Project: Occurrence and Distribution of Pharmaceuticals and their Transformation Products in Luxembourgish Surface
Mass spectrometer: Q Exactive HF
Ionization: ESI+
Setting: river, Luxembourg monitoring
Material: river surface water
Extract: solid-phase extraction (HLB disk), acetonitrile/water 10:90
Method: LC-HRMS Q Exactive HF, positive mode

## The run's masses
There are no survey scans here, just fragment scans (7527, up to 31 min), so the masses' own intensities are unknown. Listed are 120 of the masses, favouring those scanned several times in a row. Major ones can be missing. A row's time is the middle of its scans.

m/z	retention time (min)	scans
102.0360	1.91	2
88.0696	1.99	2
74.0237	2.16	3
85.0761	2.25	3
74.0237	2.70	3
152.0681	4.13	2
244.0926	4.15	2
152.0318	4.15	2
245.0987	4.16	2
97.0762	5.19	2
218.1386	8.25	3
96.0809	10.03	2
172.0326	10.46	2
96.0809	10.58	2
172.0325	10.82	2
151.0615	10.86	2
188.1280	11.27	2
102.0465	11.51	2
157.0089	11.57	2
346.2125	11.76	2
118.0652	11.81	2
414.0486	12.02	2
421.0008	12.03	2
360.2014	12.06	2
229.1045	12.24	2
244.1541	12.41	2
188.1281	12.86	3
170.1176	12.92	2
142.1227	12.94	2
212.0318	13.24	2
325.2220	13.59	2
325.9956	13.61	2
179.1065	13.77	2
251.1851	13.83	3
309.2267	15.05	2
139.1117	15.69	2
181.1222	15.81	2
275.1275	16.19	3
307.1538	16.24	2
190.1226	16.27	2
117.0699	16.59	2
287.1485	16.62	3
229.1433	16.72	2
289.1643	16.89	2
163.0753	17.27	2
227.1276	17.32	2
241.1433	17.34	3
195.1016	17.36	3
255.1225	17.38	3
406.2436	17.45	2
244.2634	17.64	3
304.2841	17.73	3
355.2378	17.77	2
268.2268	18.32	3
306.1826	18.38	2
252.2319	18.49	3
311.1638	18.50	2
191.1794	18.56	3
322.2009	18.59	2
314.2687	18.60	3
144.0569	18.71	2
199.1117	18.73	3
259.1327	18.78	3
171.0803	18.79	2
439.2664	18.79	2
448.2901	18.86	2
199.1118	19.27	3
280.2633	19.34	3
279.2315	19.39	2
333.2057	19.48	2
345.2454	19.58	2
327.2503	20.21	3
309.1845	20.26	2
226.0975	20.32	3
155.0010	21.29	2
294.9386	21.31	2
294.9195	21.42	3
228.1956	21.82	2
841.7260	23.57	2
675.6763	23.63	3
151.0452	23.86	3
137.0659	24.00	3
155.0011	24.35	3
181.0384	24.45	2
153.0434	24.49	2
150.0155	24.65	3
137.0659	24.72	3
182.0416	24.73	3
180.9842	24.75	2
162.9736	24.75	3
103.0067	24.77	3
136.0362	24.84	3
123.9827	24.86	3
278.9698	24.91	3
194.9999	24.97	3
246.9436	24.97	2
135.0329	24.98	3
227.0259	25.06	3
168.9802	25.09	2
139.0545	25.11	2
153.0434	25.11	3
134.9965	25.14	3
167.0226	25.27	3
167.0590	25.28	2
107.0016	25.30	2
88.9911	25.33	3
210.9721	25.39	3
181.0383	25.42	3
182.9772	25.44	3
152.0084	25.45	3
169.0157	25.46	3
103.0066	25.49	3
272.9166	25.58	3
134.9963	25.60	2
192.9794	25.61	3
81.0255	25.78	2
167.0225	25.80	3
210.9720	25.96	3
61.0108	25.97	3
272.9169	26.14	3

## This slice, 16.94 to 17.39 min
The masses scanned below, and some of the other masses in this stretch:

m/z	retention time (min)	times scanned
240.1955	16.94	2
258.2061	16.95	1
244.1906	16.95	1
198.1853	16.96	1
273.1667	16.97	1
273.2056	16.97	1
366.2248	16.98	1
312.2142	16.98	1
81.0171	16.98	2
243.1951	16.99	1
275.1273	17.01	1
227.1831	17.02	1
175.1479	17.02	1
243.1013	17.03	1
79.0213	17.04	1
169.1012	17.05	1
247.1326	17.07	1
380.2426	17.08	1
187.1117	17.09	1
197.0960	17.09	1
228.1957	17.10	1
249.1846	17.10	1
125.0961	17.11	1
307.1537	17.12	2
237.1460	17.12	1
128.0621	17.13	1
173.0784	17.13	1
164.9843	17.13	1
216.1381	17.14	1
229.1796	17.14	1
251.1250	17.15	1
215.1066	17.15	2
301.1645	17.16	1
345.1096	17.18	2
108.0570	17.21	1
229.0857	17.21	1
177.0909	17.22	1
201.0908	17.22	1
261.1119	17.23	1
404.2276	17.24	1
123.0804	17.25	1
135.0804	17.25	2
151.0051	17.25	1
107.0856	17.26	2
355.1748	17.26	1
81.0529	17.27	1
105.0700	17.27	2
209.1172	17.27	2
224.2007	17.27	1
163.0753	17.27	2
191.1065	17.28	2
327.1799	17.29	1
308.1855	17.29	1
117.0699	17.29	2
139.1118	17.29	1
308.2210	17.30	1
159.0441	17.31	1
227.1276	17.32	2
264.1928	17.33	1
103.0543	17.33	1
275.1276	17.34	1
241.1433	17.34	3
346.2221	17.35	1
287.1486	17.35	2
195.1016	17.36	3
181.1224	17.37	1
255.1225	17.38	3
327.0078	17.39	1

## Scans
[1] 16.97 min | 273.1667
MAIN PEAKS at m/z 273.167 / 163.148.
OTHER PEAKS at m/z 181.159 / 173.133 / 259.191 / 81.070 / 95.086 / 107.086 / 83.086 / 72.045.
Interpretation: Fragments with one fitting formula: 173.133 C13H17+, 163.148 C12H19+, 107.086 C8H11+, 95.086 C7H11+, 83.086 C6H11+, 81.070 C6H9+, 72.045 C3H6NO+.

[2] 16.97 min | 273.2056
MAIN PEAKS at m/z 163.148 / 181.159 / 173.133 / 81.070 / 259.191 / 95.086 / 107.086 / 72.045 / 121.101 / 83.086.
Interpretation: Ion C15H29O4+, likely [M+H]+ of C15H28O4; structure open. This scan alone may not settle the call. Confidence 0.82.
Possible structures for C15H28O4 [M+H]+ (probability): Dimethyl brassylate, COC(=O)CCCCCCCCCCCC(=O)OC (0.12); none of these (0.88)
Fragment ions: 259.191: C14H27O4+; 181.159: C12H21O+; 173.133: C13H17+; 163.148: C12H19+; 121.101: C9H13+; 107.086: C8H11+; 95.086: C7H11+; 83.086: C6H11+; 81.070: C6H9+

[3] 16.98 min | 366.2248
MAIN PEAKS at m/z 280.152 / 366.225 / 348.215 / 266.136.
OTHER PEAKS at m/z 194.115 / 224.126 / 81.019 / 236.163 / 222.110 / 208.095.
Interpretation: Ion C18H33NNaO5+, likely [M+Na]+ of C18H33NO5; structure open. Confidence 0.86.
Fragment ions: 366.225: C18H33NNaO5+ precursor; 348.215: C18H31NNaO4+; 280.152: C13H23NNaO4+; 266.136: C12H21NNaO4+; 224.126: C10H19NNaO3+; 194.115: C9H17NNaO2+

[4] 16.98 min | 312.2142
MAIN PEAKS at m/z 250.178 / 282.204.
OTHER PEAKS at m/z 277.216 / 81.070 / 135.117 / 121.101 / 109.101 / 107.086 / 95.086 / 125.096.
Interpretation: Losses from the precursor: CH2O to 282.204. Formula candidates: C15H31NNaO4+ 0.10.

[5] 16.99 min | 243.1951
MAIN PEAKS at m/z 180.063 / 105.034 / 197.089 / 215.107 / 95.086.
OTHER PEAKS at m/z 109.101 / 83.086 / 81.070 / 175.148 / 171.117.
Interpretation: The ion is C14H27O3+. This scan alone may not settle the call. Some main peaks are unassigned, so the spectrum may be mixed.

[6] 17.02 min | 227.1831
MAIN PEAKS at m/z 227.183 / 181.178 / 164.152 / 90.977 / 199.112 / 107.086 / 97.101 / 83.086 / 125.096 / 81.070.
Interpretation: Ion formula probably C13H24NO2+. The selected precursor is its M+1 isotope peak.

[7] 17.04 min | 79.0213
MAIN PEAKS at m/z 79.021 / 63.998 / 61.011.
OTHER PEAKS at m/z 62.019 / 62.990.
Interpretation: [M+H]+ of C2H6OS: Dimethyl sulfoxide, C[S+](C)[O-]. Confidence 0.90.
Possible structures for C2H6OS [M+H]+ (probability): Dimethyl sulfoxide, C[S+](C)[O-] (0.90); none of these (0.10)
Fragment ions: 79.021: C2H7OS+ precursor; 61.011: C2H5S+

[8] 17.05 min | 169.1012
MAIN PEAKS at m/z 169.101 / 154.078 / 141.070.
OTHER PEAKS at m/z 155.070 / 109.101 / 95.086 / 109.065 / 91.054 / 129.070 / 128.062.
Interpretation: The ion is C13H13+. Confidence 0.99.
Fragment ions: 169.101: C13H13+ precursor; 154.078: C12H10+•; 141.070: C11H9+; 129.070: C10H9+; 91.054: C7H7+

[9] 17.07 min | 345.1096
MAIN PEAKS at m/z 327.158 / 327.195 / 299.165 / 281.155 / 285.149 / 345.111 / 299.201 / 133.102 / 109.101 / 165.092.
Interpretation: Fragments with one fitting formula: 133.102 C10H13+, 109.101 C8H13+.

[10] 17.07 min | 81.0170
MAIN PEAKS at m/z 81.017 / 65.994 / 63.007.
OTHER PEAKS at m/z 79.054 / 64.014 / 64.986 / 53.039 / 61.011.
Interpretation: Losses from the precursor: H2O to 63.007.

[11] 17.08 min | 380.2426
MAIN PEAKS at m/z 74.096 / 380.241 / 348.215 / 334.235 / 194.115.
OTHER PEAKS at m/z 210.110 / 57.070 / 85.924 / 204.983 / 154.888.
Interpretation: Fragments with one fitting formula: 74.096 C4H12N+, 57.070 C4H9+.

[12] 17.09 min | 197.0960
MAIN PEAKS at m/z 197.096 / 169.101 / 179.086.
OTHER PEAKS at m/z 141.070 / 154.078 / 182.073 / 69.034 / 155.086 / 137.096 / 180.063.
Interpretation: The ion is C14H13O+. Confidence 0.99.
Fragment ions: 197.096: C14H13O+ precursor; 182.073: C13H10O+•; 179.086: C14H11+; 169.101: C13H13+; 155.086: C12H11+; 154.078: C12H10+•; 141.070: C11H9+; 69.034: C4H5O+

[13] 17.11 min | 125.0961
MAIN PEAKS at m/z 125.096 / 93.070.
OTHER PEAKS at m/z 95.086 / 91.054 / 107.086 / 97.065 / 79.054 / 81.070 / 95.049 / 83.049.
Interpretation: The ion is C8H13O+. Confidence 0.99.
Fragment ions: 125.096: C8H13O+ precursor; 107.086: C8H11+; 97.065: C6H9O+; 95.086: C7H11+; 95.049: C6H7O+; 93.070: C7H9+; 91.054: C7H7+; 83.049: C5H7O+; 81.070: C6H9+; 79.054: C6H7+

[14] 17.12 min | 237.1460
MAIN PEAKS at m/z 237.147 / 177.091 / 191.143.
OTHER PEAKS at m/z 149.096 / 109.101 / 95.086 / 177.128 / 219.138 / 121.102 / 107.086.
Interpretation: Ion formula probably C12H22NaO3+. This spectrum alone may not be enough to confirm it. Confidence 0.77.
Fragment ions: 237.147: C12H22NaO3+ precursor; 177.128: C12H17O+; 149.096: C10H13O+; 121.102: C9H13+; 109.101: C8H13+; 107.086: C8H11+; 95.086: C7H11+

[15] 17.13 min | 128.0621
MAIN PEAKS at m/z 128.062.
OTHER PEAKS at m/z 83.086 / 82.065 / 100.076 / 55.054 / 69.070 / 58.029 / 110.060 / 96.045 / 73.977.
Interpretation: No annotation.

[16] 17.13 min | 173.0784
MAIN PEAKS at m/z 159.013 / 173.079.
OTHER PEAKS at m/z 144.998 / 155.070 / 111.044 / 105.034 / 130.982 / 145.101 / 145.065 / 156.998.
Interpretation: Ion formula probably C6H14NaO4+. This ion alone may not settle the call.

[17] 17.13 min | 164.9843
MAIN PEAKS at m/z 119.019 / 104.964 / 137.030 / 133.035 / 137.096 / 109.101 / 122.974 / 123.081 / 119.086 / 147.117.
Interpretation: Losses from the precursor: C2H2O to 122.974, C2H4O2 to 104.964.

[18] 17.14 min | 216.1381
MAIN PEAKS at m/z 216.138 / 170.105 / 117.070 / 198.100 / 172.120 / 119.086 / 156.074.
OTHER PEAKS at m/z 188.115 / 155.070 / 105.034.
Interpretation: Ion formula probably C14H18NO+.

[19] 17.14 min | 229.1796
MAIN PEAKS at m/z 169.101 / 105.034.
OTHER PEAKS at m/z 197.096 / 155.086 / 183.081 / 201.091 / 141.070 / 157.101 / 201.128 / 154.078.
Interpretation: Ion formula probably C13H25O3+. This ion alone may not settle the call. Some main peaks are unassigned, so the spectrum may be mixed.

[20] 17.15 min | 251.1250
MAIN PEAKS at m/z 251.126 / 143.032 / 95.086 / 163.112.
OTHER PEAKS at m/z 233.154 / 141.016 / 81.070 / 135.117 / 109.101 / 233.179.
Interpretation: The ion is C12H20NaO4+. This ion alone may not settle the call. Confidence 0.90.
Fragment ions: 251.126: C12H20NaO4+ precursor; 163.112: C11H15O+; 143.032: C4H8NaO4+; 141.016: C4H6NaO4+; 135.117: C10H15+; 109.101: C8H13+; 95.086: C7H11+; 81.070: C6H9+

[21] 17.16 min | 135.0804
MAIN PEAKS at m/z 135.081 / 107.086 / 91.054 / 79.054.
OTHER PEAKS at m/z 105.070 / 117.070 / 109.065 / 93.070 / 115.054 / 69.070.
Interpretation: The ion is C9H11O+. Confidence 1.00.
Fragment ions: 135.081: C9H11O+ precursor; 117.070: C9H9+; 109.065: C7H9O+; 107.086: C8H11+; 105.070: C8H9+; 93.070: C7H9+; 91.054: C7H7+; 79.054: C6H7+; 69.070: C5H9+

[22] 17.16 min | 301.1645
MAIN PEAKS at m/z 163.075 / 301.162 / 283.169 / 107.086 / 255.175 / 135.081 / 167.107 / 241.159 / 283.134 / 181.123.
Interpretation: Fragments with one fitting formula: 135.081 C9H11O+, 107.086 C8H11+.

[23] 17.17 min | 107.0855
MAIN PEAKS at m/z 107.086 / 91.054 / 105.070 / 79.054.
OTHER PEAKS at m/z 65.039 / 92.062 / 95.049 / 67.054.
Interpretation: The ion is C8H11+. Confidence 1.00.
Fragment ions: 107.086: C8H11+ precursor; 91.054: C7H7+; 79.054: C6H7+; 65.039: C5H5+

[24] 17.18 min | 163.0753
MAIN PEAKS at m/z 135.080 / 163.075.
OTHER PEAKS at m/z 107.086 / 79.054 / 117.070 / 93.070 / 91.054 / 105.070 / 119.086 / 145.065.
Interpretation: The ion is C10H11O2+. Confidence 1.00.
Fragment ions: 163.075: C10H11O2+ precursor; 135.080: C9H11O+; 117.070: C9H9+; 107.086: C8H11+; 79.054: C6H7+

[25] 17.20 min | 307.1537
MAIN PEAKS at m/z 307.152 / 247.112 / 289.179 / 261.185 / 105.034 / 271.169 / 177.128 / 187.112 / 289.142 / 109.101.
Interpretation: Ion formula probably C17H23O5+. This scan alone may not settle the call. Confidence 0.82.
Fragment ions: 307.152: C17H23O5+ precursor; 187.112: C13H15O+; 177.128: C12H17O+; 109.101: C8H13+; 105.034: C7H5O+

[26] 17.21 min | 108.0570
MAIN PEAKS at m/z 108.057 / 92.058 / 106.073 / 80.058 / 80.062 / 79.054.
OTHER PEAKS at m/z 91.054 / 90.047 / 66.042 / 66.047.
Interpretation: Losses from the precursor: H2O to 90.047, CO to 80.062. Fragments with one fitting formula: 91.054 C7H7+, 79.054 C6H7+. Possible markers: 91.054 (benzyl or tropylium).

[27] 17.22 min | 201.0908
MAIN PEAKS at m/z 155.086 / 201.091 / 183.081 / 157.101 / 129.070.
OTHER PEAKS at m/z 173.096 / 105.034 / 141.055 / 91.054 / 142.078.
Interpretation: The ion is C13H13O2+. Confidence 1.00.
Fragment ions: 201.091: C13H13O2+ precursor; 183.081: C13H11O+; 173.096: C12H13O+; 157.101: C12H13+; 155.086: C12H11+; 129.070: C10H9+; 105.034: C7H5O+; 91.054: C7H7+

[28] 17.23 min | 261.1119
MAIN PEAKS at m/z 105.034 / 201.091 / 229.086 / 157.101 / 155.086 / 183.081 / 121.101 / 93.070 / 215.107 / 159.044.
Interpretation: The ion is C15H17O4+. Confidence 0.99.
Fragment ions: 229.086: C14H13O3+; 215.107: C14H15O2+; 201.091: C13H13O2+; 183.081: C13H11O+; 159.044: C10H7O2+; 157.101: C12H13+; 155.086: C12H11+; 121.101: C9H13+; 105.034: C7H5O+; 93.070: C7H9+

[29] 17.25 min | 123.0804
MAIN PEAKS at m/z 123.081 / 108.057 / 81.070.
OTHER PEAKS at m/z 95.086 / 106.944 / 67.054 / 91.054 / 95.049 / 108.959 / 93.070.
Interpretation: The ion is C8H11O+. Confidence 1.00. Likely class: Phenols.
Fragment ions: 123.081: C8H11O+ precursor; 108.057: C7H8O+•; 95.086: C7H11+; 95.049: C6H7O+; 93.070: C7H9+; 91.054: C7H7+; 81.070: C6H9+; 67.054: C5H7+

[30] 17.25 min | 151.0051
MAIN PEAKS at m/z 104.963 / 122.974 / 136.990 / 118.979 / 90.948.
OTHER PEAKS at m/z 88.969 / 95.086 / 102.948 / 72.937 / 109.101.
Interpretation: Reads as inorganic or metal-containing ion. Confidence 0.80.

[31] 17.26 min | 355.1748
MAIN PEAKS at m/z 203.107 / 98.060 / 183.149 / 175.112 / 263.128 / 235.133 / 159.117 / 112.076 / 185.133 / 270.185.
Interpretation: Losses from the precursor: C6H12O6 to 175.112. Fragments with one fitting formula: 159.117 C12H15+, 112.076 C6H10NO+, 98.060 C5H8NO+.

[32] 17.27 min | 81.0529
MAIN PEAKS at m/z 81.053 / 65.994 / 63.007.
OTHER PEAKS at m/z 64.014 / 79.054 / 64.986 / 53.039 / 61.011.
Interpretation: Ion formula probably C5H6N+. The selected precursor is its M+1 isotope peak.

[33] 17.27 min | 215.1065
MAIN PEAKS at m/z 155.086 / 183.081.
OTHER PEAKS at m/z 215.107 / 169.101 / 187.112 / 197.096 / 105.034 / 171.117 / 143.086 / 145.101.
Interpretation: The ion is C14H15O2+. Confidence 1.00.
Fragment ions: 215.107: C14H15O2+ precursor; 187.112: C13H15O+; 183.081: C13H11O+; 169.101: C13H13+; 155.086: C12H11+

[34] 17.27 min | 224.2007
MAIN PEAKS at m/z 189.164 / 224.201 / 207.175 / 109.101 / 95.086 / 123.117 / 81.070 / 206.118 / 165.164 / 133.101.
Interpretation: The ion is C14H26NO+. Confidence 0.98.
Fragment ions: 224.201: C14H26NO+ precursor; 207.175: C14H23O+; 189.164: C14H21+; 165.164: C12H21+; 123.117: C9H15+; 109.101: C8H13+; 95.086: C7H11+; 81.070: C6H9+

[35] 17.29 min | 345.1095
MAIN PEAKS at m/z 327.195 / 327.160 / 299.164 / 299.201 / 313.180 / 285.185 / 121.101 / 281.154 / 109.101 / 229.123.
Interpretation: Fragments with one fitting formula: 121.101 C9H13+, 109.101 C8H13+.

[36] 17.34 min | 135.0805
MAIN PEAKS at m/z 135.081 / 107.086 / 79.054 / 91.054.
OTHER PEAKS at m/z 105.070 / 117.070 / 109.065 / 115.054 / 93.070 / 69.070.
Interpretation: The ion is C9H11O+. Confidence 1.00.
Fragment ions: 135.081: C9H11O+ precursor; 117.070: C9H9+; 109.065: C7H9O+; 107.086: C8H11+; 105.070: C8H9+; 93.070: C7H9+; 91.054: C7H7+; 79.054: C6H7+; 69.070: C5H9+

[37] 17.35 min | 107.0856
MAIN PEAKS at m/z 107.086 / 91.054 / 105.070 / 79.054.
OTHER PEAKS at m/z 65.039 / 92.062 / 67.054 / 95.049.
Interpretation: The ion is C8H11+. Confidence 1.00.
Fragment ions: 107.086: C8H11+ precursor; 91.054: C7H7+; 79.054: C6H7+; 65.039: C5H5+

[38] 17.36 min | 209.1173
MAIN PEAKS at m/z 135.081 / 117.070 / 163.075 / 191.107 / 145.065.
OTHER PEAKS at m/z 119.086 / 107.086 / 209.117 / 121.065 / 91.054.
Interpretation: The ion is C12H17O3+. Confidence 1.00.
Fragment ions: 209.117: C12H17O3+ precursor; 191.107: C12H15O2+; 163.075: C10H11O2+; 145.065: C10H9O+; 135.081: C9H11O+; 121.065: C8H9O+; 119.086: C9H11+; 117.070: C9H9+; 107.086: C8H11+

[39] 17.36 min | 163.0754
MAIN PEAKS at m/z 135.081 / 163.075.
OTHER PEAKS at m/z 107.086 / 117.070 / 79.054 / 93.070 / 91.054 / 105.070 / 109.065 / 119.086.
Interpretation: The ion is C10H11O2+. Confidence 1.00.
Fragment ions: 163.075: C10H11O2+ precursor; 135.081: C9H11O+; 117.070: C9H9+; 107.086: C8H11+; 79.054: C6H7+

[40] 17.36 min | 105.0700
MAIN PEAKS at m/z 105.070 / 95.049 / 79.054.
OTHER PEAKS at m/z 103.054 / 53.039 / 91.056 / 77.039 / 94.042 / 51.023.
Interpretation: The ion is C8H9+.

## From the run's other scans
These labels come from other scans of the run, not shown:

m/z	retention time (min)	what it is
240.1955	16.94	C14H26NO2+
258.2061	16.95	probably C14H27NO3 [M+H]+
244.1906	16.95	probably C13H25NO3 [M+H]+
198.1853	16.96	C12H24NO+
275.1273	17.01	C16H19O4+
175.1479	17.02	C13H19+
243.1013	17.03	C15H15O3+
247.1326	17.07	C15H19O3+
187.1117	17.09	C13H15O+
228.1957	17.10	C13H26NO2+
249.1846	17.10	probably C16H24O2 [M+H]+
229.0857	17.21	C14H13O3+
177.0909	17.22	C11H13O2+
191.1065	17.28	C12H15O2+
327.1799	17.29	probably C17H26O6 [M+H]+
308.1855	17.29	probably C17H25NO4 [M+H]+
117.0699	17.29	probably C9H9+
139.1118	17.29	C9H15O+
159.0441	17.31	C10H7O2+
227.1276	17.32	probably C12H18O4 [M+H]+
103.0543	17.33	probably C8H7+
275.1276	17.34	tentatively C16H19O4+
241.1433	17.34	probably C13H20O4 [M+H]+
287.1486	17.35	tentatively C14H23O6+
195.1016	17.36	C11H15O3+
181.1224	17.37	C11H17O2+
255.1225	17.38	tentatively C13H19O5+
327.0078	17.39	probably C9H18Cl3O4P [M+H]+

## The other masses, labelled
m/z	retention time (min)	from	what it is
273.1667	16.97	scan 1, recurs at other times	unlabelled (perhaps background, or a peak's tail)
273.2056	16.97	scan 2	probably C15H28O4 [M+H]+
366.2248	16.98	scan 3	probably C18H33NO5 [M+Na]+
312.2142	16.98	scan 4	unlabelled
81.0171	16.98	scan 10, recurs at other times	unlabelled (perhaps background, or a peak's tail)
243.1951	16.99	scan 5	probably C14H27O3+ (the spectrum may be mixed)
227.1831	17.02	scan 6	perhaps an isotope peak of C13H24NO2+
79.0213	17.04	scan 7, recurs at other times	Dimethyl sulfoxide, C2H6OS [M+H]+, usually a lab contaminant (perhaps background, or a peak's tail)
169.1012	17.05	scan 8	C13H13+
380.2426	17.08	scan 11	unlabelled
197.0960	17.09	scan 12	C14H13O+
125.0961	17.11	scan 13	C8H13O+
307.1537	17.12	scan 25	tentatively C17H23O5+
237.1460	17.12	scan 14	tentatively C12H22NaO3+
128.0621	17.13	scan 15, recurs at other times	unlabelled (perhaps background, or a peak's tail)
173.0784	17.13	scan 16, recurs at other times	tentatively C6H14NaO4+ (perhaps background, or a peak's tail)
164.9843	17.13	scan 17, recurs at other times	unlabelled (perhaps background, or a peak's tail)
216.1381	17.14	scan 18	tentatively C14H18NO+
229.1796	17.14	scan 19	tentatively C13H25O3+ (the spectrum may be mixed)
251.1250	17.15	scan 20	probably C12H20NaO4+
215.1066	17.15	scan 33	C14H15O2+
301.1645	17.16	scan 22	unlabelled
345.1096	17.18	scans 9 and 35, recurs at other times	unlabelled (perhaps background, or a peak's tail)
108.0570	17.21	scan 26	unlabelled
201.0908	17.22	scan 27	C13H13O2+
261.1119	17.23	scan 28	C15H17O4+
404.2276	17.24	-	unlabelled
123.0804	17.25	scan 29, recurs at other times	C8H11O+ (perhaps background, or a peak's tail)
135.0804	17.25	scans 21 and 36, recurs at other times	C9H11O+ (perhaps background, or a peak's tail)
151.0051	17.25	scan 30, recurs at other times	probably an inorganic or metal-containing ion (perhaps background, or a peak's tail)
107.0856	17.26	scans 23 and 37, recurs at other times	C8H11+ (perhaps background, or a peak's tail)
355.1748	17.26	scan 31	unlabelled
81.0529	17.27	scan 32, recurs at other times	perhaps an isotope peak of C5H6N+ (perhaps background, or a peak's tail)
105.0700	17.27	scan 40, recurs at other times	probably C8H9+ (perhaps background, or a peak's tail)
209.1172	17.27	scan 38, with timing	probably [M+H-H2O]+ of the molecule that gives 227.1276 (C12H18O4)
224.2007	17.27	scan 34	C14H26NO+
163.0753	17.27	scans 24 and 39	C10H11O2+
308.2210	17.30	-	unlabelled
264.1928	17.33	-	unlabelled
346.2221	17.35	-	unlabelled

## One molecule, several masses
- At 17.32 min, 2 masses probably come from one molecule, C12H18O4: 227.1276 [M+H]+ and 209.1172 [M+H-H2O]+.